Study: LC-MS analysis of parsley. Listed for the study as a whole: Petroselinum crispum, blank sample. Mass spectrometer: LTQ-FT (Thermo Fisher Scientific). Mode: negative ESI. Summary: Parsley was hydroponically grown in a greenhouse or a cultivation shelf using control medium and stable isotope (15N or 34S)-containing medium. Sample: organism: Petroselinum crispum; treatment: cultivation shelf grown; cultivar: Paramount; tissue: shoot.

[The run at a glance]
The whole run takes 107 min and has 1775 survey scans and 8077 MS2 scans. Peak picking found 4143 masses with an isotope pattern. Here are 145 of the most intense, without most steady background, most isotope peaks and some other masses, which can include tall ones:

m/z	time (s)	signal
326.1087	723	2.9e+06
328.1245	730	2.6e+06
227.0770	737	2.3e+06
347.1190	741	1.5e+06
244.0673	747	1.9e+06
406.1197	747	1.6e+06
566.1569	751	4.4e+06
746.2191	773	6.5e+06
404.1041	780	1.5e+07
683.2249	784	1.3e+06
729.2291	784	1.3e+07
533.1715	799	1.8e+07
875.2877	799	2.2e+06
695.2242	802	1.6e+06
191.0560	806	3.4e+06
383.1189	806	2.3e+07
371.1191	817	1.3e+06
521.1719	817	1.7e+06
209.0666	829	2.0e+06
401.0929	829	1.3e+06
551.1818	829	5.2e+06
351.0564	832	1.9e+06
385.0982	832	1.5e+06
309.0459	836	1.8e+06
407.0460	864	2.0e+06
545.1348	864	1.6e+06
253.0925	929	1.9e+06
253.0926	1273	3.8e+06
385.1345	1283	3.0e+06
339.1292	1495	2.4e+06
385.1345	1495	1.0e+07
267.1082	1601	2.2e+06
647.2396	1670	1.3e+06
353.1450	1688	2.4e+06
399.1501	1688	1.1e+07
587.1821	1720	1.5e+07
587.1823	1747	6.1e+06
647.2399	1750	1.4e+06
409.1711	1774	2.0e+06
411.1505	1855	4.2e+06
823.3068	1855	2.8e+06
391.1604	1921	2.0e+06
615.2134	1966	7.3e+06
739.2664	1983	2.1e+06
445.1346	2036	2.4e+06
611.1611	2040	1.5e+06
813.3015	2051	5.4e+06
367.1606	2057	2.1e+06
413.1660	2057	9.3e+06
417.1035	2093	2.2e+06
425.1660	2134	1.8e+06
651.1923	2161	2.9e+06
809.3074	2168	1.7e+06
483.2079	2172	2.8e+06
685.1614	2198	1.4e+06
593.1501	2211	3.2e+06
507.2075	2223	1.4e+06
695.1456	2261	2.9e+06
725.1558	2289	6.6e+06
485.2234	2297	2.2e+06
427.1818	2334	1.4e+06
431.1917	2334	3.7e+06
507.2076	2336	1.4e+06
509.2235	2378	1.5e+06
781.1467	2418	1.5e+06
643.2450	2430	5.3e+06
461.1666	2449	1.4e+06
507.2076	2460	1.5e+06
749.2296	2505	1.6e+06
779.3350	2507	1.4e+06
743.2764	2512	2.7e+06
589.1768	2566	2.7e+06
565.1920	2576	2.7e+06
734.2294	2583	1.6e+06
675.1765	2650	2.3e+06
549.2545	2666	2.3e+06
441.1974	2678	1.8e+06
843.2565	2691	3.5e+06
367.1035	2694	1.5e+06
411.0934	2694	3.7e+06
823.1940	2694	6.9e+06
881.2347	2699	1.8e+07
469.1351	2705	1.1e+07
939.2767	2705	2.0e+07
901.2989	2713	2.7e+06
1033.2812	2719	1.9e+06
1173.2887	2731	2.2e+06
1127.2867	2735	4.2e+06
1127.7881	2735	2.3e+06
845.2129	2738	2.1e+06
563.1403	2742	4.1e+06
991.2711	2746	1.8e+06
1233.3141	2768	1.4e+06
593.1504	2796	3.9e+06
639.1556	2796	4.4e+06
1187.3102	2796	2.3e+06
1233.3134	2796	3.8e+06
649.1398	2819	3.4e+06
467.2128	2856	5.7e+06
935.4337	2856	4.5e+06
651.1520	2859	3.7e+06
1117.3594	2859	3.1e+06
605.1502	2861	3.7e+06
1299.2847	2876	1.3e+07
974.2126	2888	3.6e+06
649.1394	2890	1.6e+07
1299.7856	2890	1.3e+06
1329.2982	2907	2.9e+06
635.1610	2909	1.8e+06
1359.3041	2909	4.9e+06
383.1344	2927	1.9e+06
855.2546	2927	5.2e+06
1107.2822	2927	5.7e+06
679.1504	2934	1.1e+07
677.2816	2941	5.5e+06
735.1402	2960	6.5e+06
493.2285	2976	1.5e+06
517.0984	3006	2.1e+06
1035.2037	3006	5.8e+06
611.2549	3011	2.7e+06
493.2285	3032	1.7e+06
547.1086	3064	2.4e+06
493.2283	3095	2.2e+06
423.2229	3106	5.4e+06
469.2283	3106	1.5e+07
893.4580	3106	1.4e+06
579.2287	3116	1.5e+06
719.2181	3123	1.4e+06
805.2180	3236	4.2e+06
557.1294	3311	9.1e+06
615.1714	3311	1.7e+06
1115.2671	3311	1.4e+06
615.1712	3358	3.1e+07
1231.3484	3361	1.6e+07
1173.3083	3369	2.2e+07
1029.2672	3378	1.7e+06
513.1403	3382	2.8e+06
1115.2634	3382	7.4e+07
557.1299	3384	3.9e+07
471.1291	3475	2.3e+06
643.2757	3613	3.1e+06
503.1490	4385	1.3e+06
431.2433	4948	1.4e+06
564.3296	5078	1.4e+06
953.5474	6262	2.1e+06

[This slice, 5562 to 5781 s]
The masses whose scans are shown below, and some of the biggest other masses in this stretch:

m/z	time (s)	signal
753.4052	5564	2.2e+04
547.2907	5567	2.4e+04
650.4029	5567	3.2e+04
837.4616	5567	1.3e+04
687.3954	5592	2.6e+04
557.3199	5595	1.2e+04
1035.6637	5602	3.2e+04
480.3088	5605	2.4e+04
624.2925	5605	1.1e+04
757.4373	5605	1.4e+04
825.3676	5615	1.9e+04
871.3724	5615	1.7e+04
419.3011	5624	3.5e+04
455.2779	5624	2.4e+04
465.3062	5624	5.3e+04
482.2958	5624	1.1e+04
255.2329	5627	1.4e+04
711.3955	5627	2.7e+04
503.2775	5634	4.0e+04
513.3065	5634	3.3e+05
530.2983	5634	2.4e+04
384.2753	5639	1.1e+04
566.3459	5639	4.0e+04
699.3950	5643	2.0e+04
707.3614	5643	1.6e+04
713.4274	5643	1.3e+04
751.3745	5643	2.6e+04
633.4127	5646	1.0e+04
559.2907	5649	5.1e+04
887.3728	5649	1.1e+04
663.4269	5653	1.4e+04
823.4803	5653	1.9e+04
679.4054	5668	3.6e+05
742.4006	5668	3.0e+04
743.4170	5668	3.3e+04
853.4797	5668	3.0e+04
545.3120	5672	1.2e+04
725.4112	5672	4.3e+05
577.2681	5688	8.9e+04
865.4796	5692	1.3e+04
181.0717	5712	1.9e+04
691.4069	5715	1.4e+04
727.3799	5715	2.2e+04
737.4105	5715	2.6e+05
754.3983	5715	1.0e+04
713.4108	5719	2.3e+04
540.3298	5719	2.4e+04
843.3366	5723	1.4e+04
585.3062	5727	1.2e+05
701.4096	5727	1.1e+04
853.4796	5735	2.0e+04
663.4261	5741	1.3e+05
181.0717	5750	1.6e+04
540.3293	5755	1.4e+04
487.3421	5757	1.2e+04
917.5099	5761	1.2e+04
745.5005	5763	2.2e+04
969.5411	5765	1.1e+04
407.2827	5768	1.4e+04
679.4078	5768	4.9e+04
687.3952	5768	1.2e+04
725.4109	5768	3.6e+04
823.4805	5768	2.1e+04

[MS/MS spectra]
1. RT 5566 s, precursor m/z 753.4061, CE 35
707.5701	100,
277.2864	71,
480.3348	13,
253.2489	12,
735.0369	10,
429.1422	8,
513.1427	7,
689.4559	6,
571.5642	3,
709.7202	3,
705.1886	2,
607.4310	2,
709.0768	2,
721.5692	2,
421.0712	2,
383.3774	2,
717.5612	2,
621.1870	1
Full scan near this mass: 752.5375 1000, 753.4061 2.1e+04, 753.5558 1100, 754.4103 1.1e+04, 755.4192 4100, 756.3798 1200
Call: Best ion formula, uncertain: C39H61O14-. Some main peaks are unassigned, so the spectrum may be mixed.

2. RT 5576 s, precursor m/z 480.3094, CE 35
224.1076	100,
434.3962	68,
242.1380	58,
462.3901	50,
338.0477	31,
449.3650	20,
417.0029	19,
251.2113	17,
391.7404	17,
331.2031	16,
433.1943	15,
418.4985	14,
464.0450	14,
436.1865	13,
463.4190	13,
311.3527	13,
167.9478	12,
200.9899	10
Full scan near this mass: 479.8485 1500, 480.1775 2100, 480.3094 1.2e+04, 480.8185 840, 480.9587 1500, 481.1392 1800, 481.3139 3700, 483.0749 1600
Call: Ion formula C23H47NO7P-; adduct and structure open. This scan alone may not settle the call. Some main peaks are unassigned, so the spectrum may be mixed.

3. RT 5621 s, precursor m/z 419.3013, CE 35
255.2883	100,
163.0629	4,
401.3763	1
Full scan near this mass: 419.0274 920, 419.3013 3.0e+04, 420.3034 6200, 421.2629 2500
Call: Best ion formula, uncertain: C22H43O7-. This scan alone may not settle the call.

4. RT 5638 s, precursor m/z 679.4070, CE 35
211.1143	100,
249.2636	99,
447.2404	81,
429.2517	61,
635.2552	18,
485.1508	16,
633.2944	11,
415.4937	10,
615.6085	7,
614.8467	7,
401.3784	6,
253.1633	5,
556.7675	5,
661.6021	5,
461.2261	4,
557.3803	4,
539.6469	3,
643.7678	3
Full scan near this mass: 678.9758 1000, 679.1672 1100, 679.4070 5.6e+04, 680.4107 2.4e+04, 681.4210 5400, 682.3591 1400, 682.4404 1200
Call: Best ion formula, uncertain: C37H59O11-.

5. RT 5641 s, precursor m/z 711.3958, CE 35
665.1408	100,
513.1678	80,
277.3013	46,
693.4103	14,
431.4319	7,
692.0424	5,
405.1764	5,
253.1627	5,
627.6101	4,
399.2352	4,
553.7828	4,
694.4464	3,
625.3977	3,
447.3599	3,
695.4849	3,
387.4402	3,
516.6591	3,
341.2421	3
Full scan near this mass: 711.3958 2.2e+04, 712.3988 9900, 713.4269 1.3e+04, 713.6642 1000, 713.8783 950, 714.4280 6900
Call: Best ion formula, uncertain: C37H59O13-. Some main peaks are unassigned, so the spectrum may be mixed.

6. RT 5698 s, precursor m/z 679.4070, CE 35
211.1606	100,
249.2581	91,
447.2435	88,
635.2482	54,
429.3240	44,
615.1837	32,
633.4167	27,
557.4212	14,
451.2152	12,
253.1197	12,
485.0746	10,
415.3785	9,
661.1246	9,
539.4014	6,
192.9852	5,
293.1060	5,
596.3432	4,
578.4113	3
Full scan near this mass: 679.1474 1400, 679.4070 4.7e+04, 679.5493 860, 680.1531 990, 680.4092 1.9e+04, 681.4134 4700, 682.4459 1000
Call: Best ion formula, uncertain: C37H59O11-. Another ion of the same compound would help confirm this. Some main peaks are unassigned, so the spectrum may be mixed.

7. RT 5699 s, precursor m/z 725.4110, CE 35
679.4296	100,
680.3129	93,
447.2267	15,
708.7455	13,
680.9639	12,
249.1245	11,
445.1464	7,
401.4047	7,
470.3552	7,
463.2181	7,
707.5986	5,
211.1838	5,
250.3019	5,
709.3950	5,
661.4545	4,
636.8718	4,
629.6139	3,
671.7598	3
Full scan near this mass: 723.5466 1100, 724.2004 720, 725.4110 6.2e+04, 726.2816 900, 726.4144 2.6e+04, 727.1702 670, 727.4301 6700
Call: This mass peaks at the same time as that of scan 4, and together they fit one molecule, C37H60O11, as [M-H]- there and [M+HCOO]- here. So this ion is probably C38H61O13-.

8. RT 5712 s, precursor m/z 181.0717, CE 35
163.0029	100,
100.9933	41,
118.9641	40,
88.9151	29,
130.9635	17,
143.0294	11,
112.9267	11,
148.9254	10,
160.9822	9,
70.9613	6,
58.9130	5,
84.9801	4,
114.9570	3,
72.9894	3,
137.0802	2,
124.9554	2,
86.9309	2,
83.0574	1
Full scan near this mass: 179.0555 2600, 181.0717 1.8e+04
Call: Best ion formula, uncertain: C6H13O6-. Some main peaks are unassigned, so the spectrum may be mixed.

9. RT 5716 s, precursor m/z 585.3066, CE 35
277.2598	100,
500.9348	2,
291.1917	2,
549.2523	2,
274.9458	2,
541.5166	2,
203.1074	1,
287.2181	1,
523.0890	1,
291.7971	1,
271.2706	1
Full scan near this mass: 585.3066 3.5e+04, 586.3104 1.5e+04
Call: Best ion formula, uncertain: C33H45O9-. This scan alone may not settle the call. Some main peaks are unassigned, so the spectrum may be mixed.

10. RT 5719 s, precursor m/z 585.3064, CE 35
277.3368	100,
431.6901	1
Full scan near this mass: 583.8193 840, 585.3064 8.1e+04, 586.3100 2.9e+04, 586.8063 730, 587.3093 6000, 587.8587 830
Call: Best ion formula, uncertain: C33H45O9-. This scan alone may not settle the call. Some main peaks are unassigned, so the spectrum may be mixed.

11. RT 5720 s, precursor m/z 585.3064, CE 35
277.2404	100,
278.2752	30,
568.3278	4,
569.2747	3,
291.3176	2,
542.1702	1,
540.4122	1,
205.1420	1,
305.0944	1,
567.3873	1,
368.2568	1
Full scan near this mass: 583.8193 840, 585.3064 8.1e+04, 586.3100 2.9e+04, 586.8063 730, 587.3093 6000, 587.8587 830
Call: Best ion formula, uncertain: C33H45O9-. This scan alone may not settle the call.

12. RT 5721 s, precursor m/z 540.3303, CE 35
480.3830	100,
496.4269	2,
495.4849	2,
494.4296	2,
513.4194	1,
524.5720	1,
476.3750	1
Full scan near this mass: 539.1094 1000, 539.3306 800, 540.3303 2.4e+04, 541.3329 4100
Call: Best ion formula, uncertain: C25H51NO9P-. This scan alone may not settle the call. Some main peaks are unassigned, so the spectrum may be mixed.

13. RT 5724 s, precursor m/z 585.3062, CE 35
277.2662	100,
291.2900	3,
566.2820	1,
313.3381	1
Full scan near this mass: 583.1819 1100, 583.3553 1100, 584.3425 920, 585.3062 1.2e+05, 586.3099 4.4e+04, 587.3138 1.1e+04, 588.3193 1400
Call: Best ion formula, uncertain: C33H45O9-. This scan alone may not settle the call. Some main peaks are unassigned, so the spectrum may be mixed.

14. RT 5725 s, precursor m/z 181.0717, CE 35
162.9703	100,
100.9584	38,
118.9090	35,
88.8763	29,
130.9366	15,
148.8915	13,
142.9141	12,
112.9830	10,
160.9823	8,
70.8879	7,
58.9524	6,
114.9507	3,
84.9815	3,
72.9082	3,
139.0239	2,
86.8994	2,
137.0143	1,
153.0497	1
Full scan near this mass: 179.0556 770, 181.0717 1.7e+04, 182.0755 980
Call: Best ion formula, uncertain: C6H13O6-. Some main peaks are unassigned, so the spectrum may be mixed.

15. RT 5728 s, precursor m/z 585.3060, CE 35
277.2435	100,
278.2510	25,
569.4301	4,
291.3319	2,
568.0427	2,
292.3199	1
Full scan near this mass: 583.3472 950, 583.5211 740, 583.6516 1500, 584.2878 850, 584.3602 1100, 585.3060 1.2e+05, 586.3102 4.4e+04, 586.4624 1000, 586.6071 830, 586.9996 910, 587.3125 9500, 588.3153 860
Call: Best ion formula, uncertain: C33H45O9-. This scan alone may not settle the call. Some main peaks are unassigned, so the spectrum may be mixed.

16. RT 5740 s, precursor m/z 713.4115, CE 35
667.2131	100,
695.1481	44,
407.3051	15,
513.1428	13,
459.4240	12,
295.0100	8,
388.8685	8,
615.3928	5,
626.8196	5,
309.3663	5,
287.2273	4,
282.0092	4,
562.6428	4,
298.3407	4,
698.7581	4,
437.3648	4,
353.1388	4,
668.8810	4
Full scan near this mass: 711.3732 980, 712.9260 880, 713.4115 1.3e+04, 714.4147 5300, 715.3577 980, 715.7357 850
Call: Best ion formula, uncertain: C37H61O13-. This scan alone may not settle the call. Some main peaks are unassigned, so the spectrum may be mixed.

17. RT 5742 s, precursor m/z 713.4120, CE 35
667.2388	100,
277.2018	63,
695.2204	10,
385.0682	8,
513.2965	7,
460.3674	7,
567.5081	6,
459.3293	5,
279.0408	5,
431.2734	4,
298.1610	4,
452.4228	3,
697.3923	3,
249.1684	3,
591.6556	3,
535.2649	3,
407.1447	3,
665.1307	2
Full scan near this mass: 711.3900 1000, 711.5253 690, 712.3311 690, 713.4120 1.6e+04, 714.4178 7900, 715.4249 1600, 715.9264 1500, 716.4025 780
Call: Best ion formula, uncertain: C37H61O13-. This scan alone may not settle the call. Some main peaks are unassigned, so the spectrum may be mixed.

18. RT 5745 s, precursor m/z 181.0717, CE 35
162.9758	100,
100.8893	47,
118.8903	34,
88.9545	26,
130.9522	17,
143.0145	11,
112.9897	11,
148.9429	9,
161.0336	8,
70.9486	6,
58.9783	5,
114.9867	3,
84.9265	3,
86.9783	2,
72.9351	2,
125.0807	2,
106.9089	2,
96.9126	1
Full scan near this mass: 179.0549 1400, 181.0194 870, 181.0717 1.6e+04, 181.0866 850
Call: Best ion formula, uncertain: C6H13O6-. Some main peaks are unassigned, so the spectrum may be mixed.

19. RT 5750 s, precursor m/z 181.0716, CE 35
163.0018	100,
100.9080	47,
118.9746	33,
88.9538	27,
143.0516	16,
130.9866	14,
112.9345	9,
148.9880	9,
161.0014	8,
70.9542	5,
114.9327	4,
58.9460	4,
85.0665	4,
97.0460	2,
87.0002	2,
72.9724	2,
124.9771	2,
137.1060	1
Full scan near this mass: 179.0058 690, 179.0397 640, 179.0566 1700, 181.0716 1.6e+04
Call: Best ion formula, uncertain: C6H13O6-. Some main peaks are unassigned, so the spectrum may be mixed.

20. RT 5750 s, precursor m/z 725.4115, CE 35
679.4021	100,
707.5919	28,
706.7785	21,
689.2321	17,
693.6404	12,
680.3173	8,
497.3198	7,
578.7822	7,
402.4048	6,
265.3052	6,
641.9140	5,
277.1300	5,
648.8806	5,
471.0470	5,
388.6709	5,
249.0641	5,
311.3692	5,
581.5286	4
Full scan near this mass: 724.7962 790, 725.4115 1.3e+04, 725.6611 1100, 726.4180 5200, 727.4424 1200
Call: Best ion formula, uncertain: C38H61O13-.

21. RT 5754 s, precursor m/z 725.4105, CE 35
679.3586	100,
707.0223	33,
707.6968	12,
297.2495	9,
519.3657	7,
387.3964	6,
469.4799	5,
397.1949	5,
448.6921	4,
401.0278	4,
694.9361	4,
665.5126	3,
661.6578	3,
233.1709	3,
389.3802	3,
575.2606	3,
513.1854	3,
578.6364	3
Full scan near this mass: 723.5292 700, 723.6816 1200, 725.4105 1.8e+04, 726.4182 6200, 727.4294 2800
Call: Best ion formula, uncertain: C38H61O13-. This scan alone may not settle the call. Some main peaks are unassigned, so the spectrum may be mixed.

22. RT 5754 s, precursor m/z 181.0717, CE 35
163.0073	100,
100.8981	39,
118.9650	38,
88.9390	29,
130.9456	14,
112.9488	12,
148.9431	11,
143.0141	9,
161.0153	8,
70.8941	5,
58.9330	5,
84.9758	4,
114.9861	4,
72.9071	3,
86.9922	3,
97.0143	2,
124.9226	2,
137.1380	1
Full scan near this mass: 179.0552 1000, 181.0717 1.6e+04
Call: Best ion formula, uncertain: C6H13O6-. Some main peaks are unassigned, so the spectrum may be mixed.

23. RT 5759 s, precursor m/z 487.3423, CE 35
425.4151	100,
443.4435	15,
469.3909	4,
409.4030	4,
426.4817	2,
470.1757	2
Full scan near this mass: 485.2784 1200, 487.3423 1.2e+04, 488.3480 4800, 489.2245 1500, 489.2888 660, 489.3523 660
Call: Best ion formula, uncertain: C30H47O5-. Some main peaks are unassigned, so the spectrum may be mixed.

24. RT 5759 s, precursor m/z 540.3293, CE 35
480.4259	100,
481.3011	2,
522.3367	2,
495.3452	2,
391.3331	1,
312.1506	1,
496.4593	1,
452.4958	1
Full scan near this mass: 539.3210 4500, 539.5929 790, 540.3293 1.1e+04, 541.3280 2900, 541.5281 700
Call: Best ion formula, uncertain: C25H51NO9P-. This scan alone may not settle the call. Some main peaks are unassigned, so the spectrum may be mixed.

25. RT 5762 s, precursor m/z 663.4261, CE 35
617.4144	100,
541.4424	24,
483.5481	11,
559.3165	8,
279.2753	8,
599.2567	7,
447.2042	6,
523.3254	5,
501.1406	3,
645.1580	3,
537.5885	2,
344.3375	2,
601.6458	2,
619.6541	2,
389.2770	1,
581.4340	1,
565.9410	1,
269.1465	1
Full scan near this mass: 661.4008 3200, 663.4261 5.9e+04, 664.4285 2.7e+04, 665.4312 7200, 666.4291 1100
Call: Best ion formula, uncertain: C41H59O7-.

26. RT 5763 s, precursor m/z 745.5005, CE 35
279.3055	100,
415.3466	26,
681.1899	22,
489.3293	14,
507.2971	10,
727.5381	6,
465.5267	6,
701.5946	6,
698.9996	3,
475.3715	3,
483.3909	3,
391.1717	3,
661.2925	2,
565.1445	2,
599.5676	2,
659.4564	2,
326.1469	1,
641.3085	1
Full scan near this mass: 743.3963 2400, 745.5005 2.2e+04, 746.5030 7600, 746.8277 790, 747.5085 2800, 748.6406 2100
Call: Ranked ion formulas (unconfirmed): C42H69N2O9- 0.35. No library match.

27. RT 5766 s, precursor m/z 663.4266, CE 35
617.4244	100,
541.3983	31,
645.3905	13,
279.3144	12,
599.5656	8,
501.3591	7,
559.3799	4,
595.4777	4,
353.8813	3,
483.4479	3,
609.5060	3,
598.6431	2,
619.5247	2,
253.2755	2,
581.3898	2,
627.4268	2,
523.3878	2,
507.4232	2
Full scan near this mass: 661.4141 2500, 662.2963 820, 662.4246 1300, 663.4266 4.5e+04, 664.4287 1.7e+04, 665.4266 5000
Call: Best ion formula, uncertain: C41H59O7-.

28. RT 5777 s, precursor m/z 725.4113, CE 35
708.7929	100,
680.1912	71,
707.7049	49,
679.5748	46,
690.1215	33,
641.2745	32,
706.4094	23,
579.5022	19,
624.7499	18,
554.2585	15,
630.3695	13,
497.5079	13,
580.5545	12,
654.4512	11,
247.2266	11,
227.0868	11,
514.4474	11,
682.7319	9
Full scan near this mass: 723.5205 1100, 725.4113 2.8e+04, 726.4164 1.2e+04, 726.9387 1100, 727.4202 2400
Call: Best ion formula, uncertain: C38H61O13-. Some main peaks are unassigned, so the spectrum may be mixed.

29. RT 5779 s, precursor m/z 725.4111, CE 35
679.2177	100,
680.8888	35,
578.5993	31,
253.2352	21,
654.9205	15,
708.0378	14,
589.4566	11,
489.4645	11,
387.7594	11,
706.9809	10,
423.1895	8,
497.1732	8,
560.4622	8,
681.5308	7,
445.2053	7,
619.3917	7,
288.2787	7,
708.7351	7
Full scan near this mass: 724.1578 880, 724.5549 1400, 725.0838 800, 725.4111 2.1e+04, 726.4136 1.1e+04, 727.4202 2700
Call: Best ion formula, uncertain: C38H61O13-. Some main peaks are unassigned, so the spectrum may be mixed.

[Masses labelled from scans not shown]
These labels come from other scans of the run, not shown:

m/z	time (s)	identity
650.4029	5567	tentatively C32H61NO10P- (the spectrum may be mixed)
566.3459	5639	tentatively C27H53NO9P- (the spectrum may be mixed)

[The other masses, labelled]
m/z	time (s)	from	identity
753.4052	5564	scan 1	tentatively C39H61O14- (the spectrum may be mixed)
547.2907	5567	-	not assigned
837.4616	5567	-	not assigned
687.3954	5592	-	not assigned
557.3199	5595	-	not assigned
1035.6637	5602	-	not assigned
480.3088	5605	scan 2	probably C23H47NO7P- (the spectrum may be mixed)
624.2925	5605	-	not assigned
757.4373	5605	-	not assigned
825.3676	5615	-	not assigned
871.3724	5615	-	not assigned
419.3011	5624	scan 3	tentatively C22H43O7-, which with 465.3062, 455.2779 and 482.2958 fits [M-H]- of C22H44O7
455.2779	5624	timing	probably [M+Cl]- of the molecule that gives 419.3011 (tentatively C22H44O7)
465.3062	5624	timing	probably [M+HCOO]- of the molecule that gives 419.3011 (tentatively C22H44O7)
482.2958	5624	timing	probably [M+NO3]- of the molecule that gives 419.3011 (tentatively C22H44O7)
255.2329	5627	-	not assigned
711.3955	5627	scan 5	tentatively C37H59O13- (the spectrum may be mixed)
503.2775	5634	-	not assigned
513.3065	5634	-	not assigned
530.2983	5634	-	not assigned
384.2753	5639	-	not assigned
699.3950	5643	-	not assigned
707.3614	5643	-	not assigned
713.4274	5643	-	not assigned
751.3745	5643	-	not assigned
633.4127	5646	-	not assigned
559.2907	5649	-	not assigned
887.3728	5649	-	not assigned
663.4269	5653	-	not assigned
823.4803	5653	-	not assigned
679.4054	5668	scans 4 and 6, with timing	probably [M-H]- of the molecule that gives 725.4112 (tentatively C37H60O11)
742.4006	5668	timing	probably [M+NO3]- of the molecule that gives 725.4112 (tentatively C37H60O11)
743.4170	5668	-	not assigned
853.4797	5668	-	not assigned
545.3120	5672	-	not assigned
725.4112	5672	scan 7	tentatively C38H61O13- (the spectrum may be mixed), which with 679.4054 and 742.4006 fits [M+HCOO]- of C37H60O11
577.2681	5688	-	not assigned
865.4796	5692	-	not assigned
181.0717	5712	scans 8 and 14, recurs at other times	tentatively C6H13O6- (the spectrum may be mixed) (perhaps background, or a peak's tail)
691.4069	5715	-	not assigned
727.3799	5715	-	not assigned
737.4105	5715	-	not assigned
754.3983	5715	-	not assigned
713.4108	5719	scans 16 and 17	tentatively C37H61O13- (the spectrum may be mixed)
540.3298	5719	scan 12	tentatively C25H51NO9P- (the spectrum may be mixed)
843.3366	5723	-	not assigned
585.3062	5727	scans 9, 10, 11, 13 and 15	tentatively C33H45O9- (the spectrum may be mixed)
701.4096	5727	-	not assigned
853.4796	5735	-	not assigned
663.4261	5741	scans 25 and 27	tentatively C41H59O7-
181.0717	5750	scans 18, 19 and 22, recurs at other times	tentatively C6H13O6- (the spectrum may be mixed) (perhaps background, or a peak's tail)
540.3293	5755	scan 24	tentatively C25H51NO9P- (the spectrum may be mixed)
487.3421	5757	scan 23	tentatively C30H47O5- (the spectrum may be mixed)
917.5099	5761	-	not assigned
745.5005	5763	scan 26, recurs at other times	not assigned (perhaps background, or a peak's tail)
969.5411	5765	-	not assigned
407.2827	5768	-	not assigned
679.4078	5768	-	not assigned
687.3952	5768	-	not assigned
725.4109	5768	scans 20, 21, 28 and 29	tentatively C38H61O13-
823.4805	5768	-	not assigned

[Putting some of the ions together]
- At 5624 s, 4 masses probably come from one molecule, C22H44O7: 419.3011 [M-H]-, 465.3062 [M+HCOO]-, 455.2779 [M+Cl]- and 482.2958 [M+NO3]-.
- At 5672 s, 3 masses probably come from one molecule, C37H60O11: 725.4112 [M+HCOO]-, 679.4054 [M-H]- and 742.4006 [M+NO3]-.